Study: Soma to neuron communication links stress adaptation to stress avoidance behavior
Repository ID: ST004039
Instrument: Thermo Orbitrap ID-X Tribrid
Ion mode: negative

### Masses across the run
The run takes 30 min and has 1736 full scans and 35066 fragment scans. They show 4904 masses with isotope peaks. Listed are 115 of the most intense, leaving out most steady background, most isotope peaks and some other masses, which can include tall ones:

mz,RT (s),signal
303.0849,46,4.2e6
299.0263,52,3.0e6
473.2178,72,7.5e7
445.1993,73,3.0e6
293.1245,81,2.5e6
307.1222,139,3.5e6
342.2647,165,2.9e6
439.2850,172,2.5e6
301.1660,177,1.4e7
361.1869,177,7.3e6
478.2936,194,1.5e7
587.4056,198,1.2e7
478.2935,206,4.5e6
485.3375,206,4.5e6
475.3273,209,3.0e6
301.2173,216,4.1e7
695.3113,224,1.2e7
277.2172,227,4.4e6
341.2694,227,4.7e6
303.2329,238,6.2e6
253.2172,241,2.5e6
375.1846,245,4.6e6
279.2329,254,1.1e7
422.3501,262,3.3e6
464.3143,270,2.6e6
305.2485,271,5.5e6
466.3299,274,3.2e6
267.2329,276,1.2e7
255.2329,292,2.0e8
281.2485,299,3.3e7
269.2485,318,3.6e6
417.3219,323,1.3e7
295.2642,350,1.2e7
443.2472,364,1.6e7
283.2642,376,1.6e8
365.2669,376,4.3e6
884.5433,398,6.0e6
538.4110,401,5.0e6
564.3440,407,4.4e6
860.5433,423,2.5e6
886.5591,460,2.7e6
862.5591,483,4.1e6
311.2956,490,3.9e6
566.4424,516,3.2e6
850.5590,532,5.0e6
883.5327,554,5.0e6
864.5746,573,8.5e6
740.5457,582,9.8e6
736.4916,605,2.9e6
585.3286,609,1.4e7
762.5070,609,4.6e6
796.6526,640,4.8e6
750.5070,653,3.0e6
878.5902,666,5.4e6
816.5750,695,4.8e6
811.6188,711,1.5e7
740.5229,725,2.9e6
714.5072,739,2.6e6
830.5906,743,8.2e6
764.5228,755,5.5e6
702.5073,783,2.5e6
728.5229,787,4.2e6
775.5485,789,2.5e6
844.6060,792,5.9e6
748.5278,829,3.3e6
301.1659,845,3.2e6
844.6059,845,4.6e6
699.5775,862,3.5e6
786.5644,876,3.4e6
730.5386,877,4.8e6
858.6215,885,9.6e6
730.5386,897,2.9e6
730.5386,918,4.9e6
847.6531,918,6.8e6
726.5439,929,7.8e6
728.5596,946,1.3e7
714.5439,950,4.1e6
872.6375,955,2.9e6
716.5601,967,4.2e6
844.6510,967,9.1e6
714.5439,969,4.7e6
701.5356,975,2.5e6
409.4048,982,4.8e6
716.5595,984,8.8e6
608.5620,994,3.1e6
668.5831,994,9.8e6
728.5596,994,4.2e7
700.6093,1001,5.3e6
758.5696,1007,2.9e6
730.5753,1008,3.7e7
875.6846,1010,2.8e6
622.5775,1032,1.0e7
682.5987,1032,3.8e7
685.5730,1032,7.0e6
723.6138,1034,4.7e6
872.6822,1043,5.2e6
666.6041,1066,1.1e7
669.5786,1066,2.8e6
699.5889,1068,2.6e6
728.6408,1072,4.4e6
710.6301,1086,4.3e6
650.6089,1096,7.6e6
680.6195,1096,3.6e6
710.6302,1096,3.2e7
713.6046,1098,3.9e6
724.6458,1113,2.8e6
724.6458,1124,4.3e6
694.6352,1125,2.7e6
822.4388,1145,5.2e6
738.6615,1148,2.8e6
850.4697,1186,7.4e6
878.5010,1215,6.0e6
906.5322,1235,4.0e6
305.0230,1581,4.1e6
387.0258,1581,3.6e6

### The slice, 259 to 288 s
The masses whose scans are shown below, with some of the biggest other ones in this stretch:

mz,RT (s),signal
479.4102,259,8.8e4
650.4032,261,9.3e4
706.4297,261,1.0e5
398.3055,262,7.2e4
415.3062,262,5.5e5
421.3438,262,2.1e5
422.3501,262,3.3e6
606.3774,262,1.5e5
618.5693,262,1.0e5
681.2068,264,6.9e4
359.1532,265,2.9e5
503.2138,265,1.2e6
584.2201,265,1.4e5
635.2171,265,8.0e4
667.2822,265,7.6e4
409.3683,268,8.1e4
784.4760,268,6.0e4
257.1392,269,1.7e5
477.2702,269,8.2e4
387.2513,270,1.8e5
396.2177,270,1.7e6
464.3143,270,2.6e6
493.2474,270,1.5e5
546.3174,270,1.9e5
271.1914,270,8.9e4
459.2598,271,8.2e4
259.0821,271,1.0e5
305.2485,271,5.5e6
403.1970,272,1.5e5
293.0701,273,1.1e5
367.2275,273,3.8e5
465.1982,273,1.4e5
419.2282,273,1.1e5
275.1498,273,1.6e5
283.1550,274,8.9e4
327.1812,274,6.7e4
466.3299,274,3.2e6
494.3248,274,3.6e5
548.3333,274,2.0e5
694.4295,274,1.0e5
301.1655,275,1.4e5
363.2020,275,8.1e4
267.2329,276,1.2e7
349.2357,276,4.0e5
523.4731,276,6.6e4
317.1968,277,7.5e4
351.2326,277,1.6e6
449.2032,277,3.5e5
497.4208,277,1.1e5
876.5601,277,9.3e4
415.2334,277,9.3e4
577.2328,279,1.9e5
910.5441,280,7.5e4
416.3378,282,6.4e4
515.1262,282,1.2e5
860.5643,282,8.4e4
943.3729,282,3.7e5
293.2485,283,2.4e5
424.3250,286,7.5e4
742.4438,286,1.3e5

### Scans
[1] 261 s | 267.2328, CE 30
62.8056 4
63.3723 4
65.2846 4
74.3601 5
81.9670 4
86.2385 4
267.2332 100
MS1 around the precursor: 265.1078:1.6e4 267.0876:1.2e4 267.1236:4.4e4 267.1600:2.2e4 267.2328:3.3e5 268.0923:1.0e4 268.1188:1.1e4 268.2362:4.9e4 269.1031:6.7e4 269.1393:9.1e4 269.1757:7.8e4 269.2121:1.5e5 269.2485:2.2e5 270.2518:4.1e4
The ion is C17H31O2-. This scan alone may not settle the call.

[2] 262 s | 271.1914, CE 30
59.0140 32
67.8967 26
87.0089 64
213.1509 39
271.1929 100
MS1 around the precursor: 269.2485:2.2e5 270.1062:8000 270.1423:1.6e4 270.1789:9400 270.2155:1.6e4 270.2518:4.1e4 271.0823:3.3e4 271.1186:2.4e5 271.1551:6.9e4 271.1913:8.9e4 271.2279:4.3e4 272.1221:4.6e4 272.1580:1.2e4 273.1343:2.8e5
Best ion formula, uncertain: C15H27O4-. The spectrum may be mixed.
Peaks:
  m/z 59.0140 C2H3O2-
  m/z 87.0089 C3H3O3-
  m/z 271.1929 C15H27O4- (precursor)

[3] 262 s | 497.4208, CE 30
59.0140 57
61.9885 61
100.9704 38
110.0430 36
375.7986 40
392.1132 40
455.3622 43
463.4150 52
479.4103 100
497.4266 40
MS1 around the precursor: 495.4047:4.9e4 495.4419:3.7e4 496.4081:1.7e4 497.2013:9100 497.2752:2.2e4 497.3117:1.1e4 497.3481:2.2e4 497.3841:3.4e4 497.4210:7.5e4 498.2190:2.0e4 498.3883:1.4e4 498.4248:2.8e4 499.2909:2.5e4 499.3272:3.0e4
The ion is C30H57O5-. This scan alone may not settle the call. Some main peaks are unassigned, so the spectrum may be mixed. The spectrum may be mixed.

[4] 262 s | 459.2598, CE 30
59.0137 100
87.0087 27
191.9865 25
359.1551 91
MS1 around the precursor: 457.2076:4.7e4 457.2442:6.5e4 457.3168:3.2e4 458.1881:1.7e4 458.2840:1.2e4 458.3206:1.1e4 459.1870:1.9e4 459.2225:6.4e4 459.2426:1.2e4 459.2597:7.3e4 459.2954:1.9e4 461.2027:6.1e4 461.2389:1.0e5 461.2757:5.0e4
Best ion formula, uncertain: C23H39O9-. Another ion of the same compound would help confirm this. The spectrum may be mixed.
Peaks:
  m/z 59.0137 C2H3O2-
  m/z 87.0087 C3H3O3-

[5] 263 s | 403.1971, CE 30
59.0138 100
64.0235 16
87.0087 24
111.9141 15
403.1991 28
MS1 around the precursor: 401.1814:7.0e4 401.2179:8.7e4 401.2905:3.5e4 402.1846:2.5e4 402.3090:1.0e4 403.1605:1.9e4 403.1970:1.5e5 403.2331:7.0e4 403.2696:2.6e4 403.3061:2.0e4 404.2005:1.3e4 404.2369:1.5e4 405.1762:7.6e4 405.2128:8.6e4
Best ion formula, uncertain: C19H31O9-.
Peaks:
  m/z 59.0138 C2H3O2-
  m/z 87.0087 C3H3O3-
  m/z 403.1991 C19H31O9- (precursor)

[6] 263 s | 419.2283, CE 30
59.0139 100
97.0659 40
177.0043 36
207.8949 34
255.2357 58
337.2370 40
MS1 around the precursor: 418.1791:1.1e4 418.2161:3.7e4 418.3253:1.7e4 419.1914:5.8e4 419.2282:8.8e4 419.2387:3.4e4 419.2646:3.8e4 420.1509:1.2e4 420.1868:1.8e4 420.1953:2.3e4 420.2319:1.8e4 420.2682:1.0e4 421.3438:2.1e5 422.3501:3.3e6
Best ion formula, uncertain: C20H35O9-. This scan alone may not settle the call. The spectrum may be mixed.
Peaks:
  m/z 59.0139 C2H3O2-
  m/z 97.0659 C6H9O-
  m/z 177.0043 C5H5O7-

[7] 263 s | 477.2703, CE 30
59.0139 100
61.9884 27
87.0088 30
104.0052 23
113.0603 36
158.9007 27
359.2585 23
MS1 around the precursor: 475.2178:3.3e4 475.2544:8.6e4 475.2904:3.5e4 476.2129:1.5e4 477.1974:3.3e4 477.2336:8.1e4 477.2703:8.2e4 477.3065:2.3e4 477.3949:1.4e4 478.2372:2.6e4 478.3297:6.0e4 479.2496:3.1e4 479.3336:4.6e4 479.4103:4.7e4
Best ion formula, uncertain: C23H41O10-. Another ion of the same compound would help confirm this. The spectrum may be mixed.
Peaks:
  m/z 59.0139 C2H3O2-
  m/z 87.0088 C3H3O3-
  m/z 113.0603 C6H9O2-

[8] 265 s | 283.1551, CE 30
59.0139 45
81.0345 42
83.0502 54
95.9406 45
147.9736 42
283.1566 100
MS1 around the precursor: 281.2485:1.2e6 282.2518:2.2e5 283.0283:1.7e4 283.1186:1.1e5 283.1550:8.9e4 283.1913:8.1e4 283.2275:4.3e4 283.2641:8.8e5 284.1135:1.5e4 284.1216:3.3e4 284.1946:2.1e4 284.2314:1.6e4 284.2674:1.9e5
The ion is C15H23O5-.
Peaks:
  m/z 59.0139 C2H3O2-
  m/z 81.0345 C5H5O-
  m/z 83.0502 C5H7O-
  m/z 283.1566 C15H23O5- (precursor)

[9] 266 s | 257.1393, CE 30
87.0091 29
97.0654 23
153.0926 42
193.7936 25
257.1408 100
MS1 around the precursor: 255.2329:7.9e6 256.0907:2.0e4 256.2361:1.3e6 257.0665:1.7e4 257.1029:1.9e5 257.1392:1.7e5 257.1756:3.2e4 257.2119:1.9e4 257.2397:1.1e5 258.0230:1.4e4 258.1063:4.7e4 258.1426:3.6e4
The ion is C13H21O5-.
Peaks:
  m/z 87.0091 C3H3O3-
  m/z 97.0654 C6H9O-
  m/z 153.0926 C9H13O2-
  m/z 257.1408 C13H21O5- (precursor)

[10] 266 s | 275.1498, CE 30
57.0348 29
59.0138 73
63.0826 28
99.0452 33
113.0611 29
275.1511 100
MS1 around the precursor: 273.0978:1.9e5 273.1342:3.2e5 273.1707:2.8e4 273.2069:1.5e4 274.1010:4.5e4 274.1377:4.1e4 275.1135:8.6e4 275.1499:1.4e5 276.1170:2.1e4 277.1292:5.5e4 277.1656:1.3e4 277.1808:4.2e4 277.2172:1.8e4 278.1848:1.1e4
The ion is C13H23O6-.
Peaks:
  m/z 57.0348 C3H5O-
  m/z 59.0138 C2H3O2-
  m/z 99.0452 C5H7O2-
  m/z 113.0611 C6H9O2-
  m/z 275.1511 C13H23O6- (precursor)

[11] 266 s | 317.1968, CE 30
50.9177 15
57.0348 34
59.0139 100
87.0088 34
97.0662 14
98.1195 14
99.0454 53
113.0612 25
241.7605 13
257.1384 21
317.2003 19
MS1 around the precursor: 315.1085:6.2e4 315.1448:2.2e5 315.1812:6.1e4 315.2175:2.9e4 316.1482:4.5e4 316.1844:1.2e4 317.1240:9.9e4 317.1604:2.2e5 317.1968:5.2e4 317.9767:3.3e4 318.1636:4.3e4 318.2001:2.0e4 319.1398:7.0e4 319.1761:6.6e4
The ion is C16H29O6-.
Peaks:
  m/z 57.0348 C3H5O-
  m/z 59.0139 C2H3O2-
  m/z 87.0088 C3H3O3-
  m/z 97.0662 C6H9O-
  m/z 99.0454 C5H7O2-
  m/z 113.0612 C6H9O2-
  m/z 317.2003 C16H29O6- (precursor)

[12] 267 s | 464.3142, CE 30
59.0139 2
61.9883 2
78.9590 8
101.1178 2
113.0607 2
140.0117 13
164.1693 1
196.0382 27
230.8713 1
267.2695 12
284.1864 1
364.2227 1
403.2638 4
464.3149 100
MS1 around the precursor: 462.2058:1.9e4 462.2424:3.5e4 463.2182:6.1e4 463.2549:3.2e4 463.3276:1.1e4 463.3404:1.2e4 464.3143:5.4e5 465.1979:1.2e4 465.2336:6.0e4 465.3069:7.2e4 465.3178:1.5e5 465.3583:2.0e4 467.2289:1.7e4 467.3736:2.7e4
The ion is C23H47NO6P-.
Peaks:
  m/z 59.0139 C2H3O2-
  m/z 78.9590 O3P-
  m/z 113.0607 C6H9O2-
  m/z 140.0117 C2H7NO4P-
  m/z 196.0382 C5H11NO5P-
  m/z 267.2695 C18H35O-
  m/z 464.3149 C23H47NO6P- (precursor)

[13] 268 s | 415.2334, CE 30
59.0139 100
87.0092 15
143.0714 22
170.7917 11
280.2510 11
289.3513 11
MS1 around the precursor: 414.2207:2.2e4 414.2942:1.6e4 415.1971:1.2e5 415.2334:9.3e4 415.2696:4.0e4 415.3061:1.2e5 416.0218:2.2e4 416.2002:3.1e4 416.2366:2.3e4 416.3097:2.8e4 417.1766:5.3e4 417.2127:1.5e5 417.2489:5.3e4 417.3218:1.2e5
The ion is C21H35O8-.
Peaks:
  m/z 59.0139 C2H3O2-
  m/z 87.0092 C3H3O3-
  m/z 143.0714 C7H11O3-

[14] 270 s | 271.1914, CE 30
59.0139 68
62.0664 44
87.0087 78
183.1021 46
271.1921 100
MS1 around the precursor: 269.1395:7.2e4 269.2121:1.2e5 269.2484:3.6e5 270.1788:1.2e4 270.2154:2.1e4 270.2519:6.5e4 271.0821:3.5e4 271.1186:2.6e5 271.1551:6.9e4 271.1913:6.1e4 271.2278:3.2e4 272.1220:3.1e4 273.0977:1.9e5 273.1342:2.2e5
The ion is C15H27O4-.
Peaks:
  m/z 59.0139 C2H3O2-
  m/z 87.0087 C3H3O3-
  m/z 183.1021 C10H15O3- loss of C5H12O
  m/z 271.1921 C15H27O4- (precursor)

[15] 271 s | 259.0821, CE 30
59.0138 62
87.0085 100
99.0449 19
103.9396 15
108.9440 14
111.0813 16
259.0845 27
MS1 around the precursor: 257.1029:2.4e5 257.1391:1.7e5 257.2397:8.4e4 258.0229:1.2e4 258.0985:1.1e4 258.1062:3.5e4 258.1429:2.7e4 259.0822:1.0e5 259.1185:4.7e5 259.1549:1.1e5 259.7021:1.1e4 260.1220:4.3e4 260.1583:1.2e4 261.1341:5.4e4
The ion is C11H15O7-.
Peaks:
  m/z 59.0138 C2H3O2-
  m/z 87.0085 C3H3O3-
  m/z 99.0449 C5H7O2-
  m/z 111.0813 C7H11O-
  m/z 259.0845 C11H15O7- (precursor)

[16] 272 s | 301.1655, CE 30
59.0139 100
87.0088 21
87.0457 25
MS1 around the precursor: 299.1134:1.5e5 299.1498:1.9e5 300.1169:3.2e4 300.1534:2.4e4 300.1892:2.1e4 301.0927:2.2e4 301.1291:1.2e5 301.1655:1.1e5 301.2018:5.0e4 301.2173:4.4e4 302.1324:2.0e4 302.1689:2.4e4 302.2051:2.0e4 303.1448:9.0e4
The ion is C15H25O6-.
Peaks:
  m/z 59.0139 C2H3O2-
  m/z 87.0088 C3H3O3-
  m/z 87.0457 C4H7O2-

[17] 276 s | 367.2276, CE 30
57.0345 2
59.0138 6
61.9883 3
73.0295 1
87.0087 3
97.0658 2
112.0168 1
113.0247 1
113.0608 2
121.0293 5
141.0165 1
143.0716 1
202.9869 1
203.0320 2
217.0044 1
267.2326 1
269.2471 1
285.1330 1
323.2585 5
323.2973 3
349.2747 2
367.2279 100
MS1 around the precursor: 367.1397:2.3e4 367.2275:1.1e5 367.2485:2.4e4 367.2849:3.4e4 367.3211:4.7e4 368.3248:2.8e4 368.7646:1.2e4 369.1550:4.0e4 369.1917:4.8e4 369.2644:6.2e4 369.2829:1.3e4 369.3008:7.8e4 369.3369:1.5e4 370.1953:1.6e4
No annotation. The spectrum may be mixed.

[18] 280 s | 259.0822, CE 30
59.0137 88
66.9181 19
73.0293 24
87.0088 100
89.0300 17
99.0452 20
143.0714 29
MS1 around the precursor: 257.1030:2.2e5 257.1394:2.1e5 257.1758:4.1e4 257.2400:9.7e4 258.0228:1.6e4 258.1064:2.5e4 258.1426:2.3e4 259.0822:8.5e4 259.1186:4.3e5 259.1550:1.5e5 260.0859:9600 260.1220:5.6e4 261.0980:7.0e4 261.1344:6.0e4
The ion is C11H15O7-.
Peaks:
  m/z 59.0137 C2H3O2-
  m/z 73.0293 C3H5O2-
  m/z 87.0088 C3H3O3-
  m/z 99.0452 C5H7O2-
  m/z 143.0714 C7H11O3-

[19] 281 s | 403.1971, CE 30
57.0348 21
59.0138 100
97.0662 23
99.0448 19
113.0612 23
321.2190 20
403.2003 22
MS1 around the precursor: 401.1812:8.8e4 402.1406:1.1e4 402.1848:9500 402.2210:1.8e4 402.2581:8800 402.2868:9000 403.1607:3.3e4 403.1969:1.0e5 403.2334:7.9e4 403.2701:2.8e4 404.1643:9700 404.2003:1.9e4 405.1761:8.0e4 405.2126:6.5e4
The ion is C19H31O9-.
Peaks:
  m/z 57.0348 C3H5O-
  m/z 59.0138 C2H3O2-
  m/z 97.0662 C6H9O-
  m/z 99.0448 C5H7O2-
  m/z 113.0612 C6H9O2-
  m/z 403.2003 C19H31O9- (precursor)

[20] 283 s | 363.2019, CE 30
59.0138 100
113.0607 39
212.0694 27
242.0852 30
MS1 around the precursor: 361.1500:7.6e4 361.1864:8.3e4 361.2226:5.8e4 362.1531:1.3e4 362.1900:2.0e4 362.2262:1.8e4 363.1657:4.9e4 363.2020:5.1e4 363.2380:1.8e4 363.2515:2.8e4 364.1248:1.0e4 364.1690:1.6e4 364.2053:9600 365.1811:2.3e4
The ion is C17H31O8-.
Peaks:
  m/z 59.0138 C2H3O2-
  m/z 113.0607 C6H9O2-

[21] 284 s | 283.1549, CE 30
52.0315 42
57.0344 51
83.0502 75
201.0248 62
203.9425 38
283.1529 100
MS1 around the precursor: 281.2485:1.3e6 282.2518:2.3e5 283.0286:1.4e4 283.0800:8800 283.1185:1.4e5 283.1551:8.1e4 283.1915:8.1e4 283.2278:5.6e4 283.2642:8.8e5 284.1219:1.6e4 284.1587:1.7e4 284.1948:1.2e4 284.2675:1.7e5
The ion is C15H23O5-.
Peaks:
  m/z 57.0344 C3H5O-
  m/z 83.0502 C5H7O-
  m/z 283.1529 C15H23O5- (precursor)

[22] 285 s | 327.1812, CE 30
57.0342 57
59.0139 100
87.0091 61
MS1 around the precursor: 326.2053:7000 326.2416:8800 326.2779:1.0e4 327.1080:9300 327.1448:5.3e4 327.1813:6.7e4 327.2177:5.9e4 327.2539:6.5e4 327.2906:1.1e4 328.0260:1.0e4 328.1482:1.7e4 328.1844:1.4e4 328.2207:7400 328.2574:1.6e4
The ion is C17H27O6-.
Peaks:
  m/z 57.0342 C3H5O-
  m/z 59.0139 C2H3O2-
  m/z 87.0091 C3H3O3-

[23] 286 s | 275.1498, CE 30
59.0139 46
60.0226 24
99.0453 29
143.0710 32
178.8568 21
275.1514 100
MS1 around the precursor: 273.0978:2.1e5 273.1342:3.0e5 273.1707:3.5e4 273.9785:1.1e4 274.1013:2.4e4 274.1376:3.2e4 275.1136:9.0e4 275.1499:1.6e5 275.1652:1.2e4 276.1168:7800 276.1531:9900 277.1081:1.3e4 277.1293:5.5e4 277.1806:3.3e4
The ion is C13H23O6-.
Peaks:
  m/z 59.0139 C2H3O2-
  m/z 99.0453 C5H7O2-
  m/z 143.0710 C7H11O3-
  m/z 275.1514 C13H23O6- (precursor)

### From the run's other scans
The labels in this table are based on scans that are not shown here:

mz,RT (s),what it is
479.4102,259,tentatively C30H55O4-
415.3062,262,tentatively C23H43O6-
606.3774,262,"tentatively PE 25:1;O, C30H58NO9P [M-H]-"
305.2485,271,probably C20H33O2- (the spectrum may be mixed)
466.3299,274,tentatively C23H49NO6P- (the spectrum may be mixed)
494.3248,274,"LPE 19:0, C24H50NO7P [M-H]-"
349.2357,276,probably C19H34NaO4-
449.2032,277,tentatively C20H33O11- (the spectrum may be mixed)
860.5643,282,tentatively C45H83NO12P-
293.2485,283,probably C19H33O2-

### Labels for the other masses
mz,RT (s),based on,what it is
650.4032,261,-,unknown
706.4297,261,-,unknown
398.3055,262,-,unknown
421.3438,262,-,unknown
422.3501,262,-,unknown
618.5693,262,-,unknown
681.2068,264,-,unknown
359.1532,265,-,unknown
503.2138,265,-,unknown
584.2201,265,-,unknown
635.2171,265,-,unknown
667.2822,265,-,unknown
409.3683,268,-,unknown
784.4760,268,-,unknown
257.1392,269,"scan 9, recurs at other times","C13H21O5- (perhaps background, or a peak's tail)"
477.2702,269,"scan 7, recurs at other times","tentatively C23H41O10- (the spectrum may be mixed) (perhaps background, or a peak's tail)"
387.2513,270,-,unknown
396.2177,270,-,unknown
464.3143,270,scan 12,C23H47NO6P-
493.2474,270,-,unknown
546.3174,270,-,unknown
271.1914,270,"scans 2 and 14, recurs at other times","tentatively C15H27O4- (the spectrum may be mixed) (perhaps background, or a peak's tail)"
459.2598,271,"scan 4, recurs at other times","tentatively C23H39O9- (the spectrum may be mixed) (perhaps background, or a peak's tail)"
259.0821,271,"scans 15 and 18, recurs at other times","C11H15O7- (perhaps background, or a peak's tail)"
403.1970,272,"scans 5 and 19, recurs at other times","tentatively C19H31O9- (perhaps background, or a peak's tail)"
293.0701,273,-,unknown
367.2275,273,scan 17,unknown
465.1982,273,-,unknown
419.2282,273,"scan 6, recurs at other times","tentatively C20H35O9- (the spectrum may be mixed) (perhaps background, or a peak's tail)"
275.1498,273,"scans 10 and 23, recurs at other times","C13H23O6- (perhaps background, or a peak's tail)"
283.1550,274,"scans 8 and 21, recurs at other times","C15H23O5- (perhaps background, or a peak's tail)"
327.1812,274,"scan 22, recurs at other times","C17H27O6- (perhaps background, or a peak's tail)"
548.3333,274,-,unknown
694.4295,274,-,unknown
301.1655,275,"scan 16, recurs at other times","C15H25O6- (perhaps background, or a peak's tail)"
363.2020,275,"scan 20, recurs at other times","C17H31O8- (perhaps background, or a peak's tail)"
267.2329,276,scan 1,probably C17H31O2-
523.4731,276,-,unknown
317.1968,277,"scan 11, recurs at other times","C16H29O6- (perhaps background, or a peak's tail)"
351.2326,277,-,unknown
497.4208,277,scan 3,probably C30H57O5- (the spectrum may be mixed)
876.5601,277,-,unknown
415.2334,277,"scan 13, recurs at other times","C21H35O8- (perhaps background, or a peak's tail)"
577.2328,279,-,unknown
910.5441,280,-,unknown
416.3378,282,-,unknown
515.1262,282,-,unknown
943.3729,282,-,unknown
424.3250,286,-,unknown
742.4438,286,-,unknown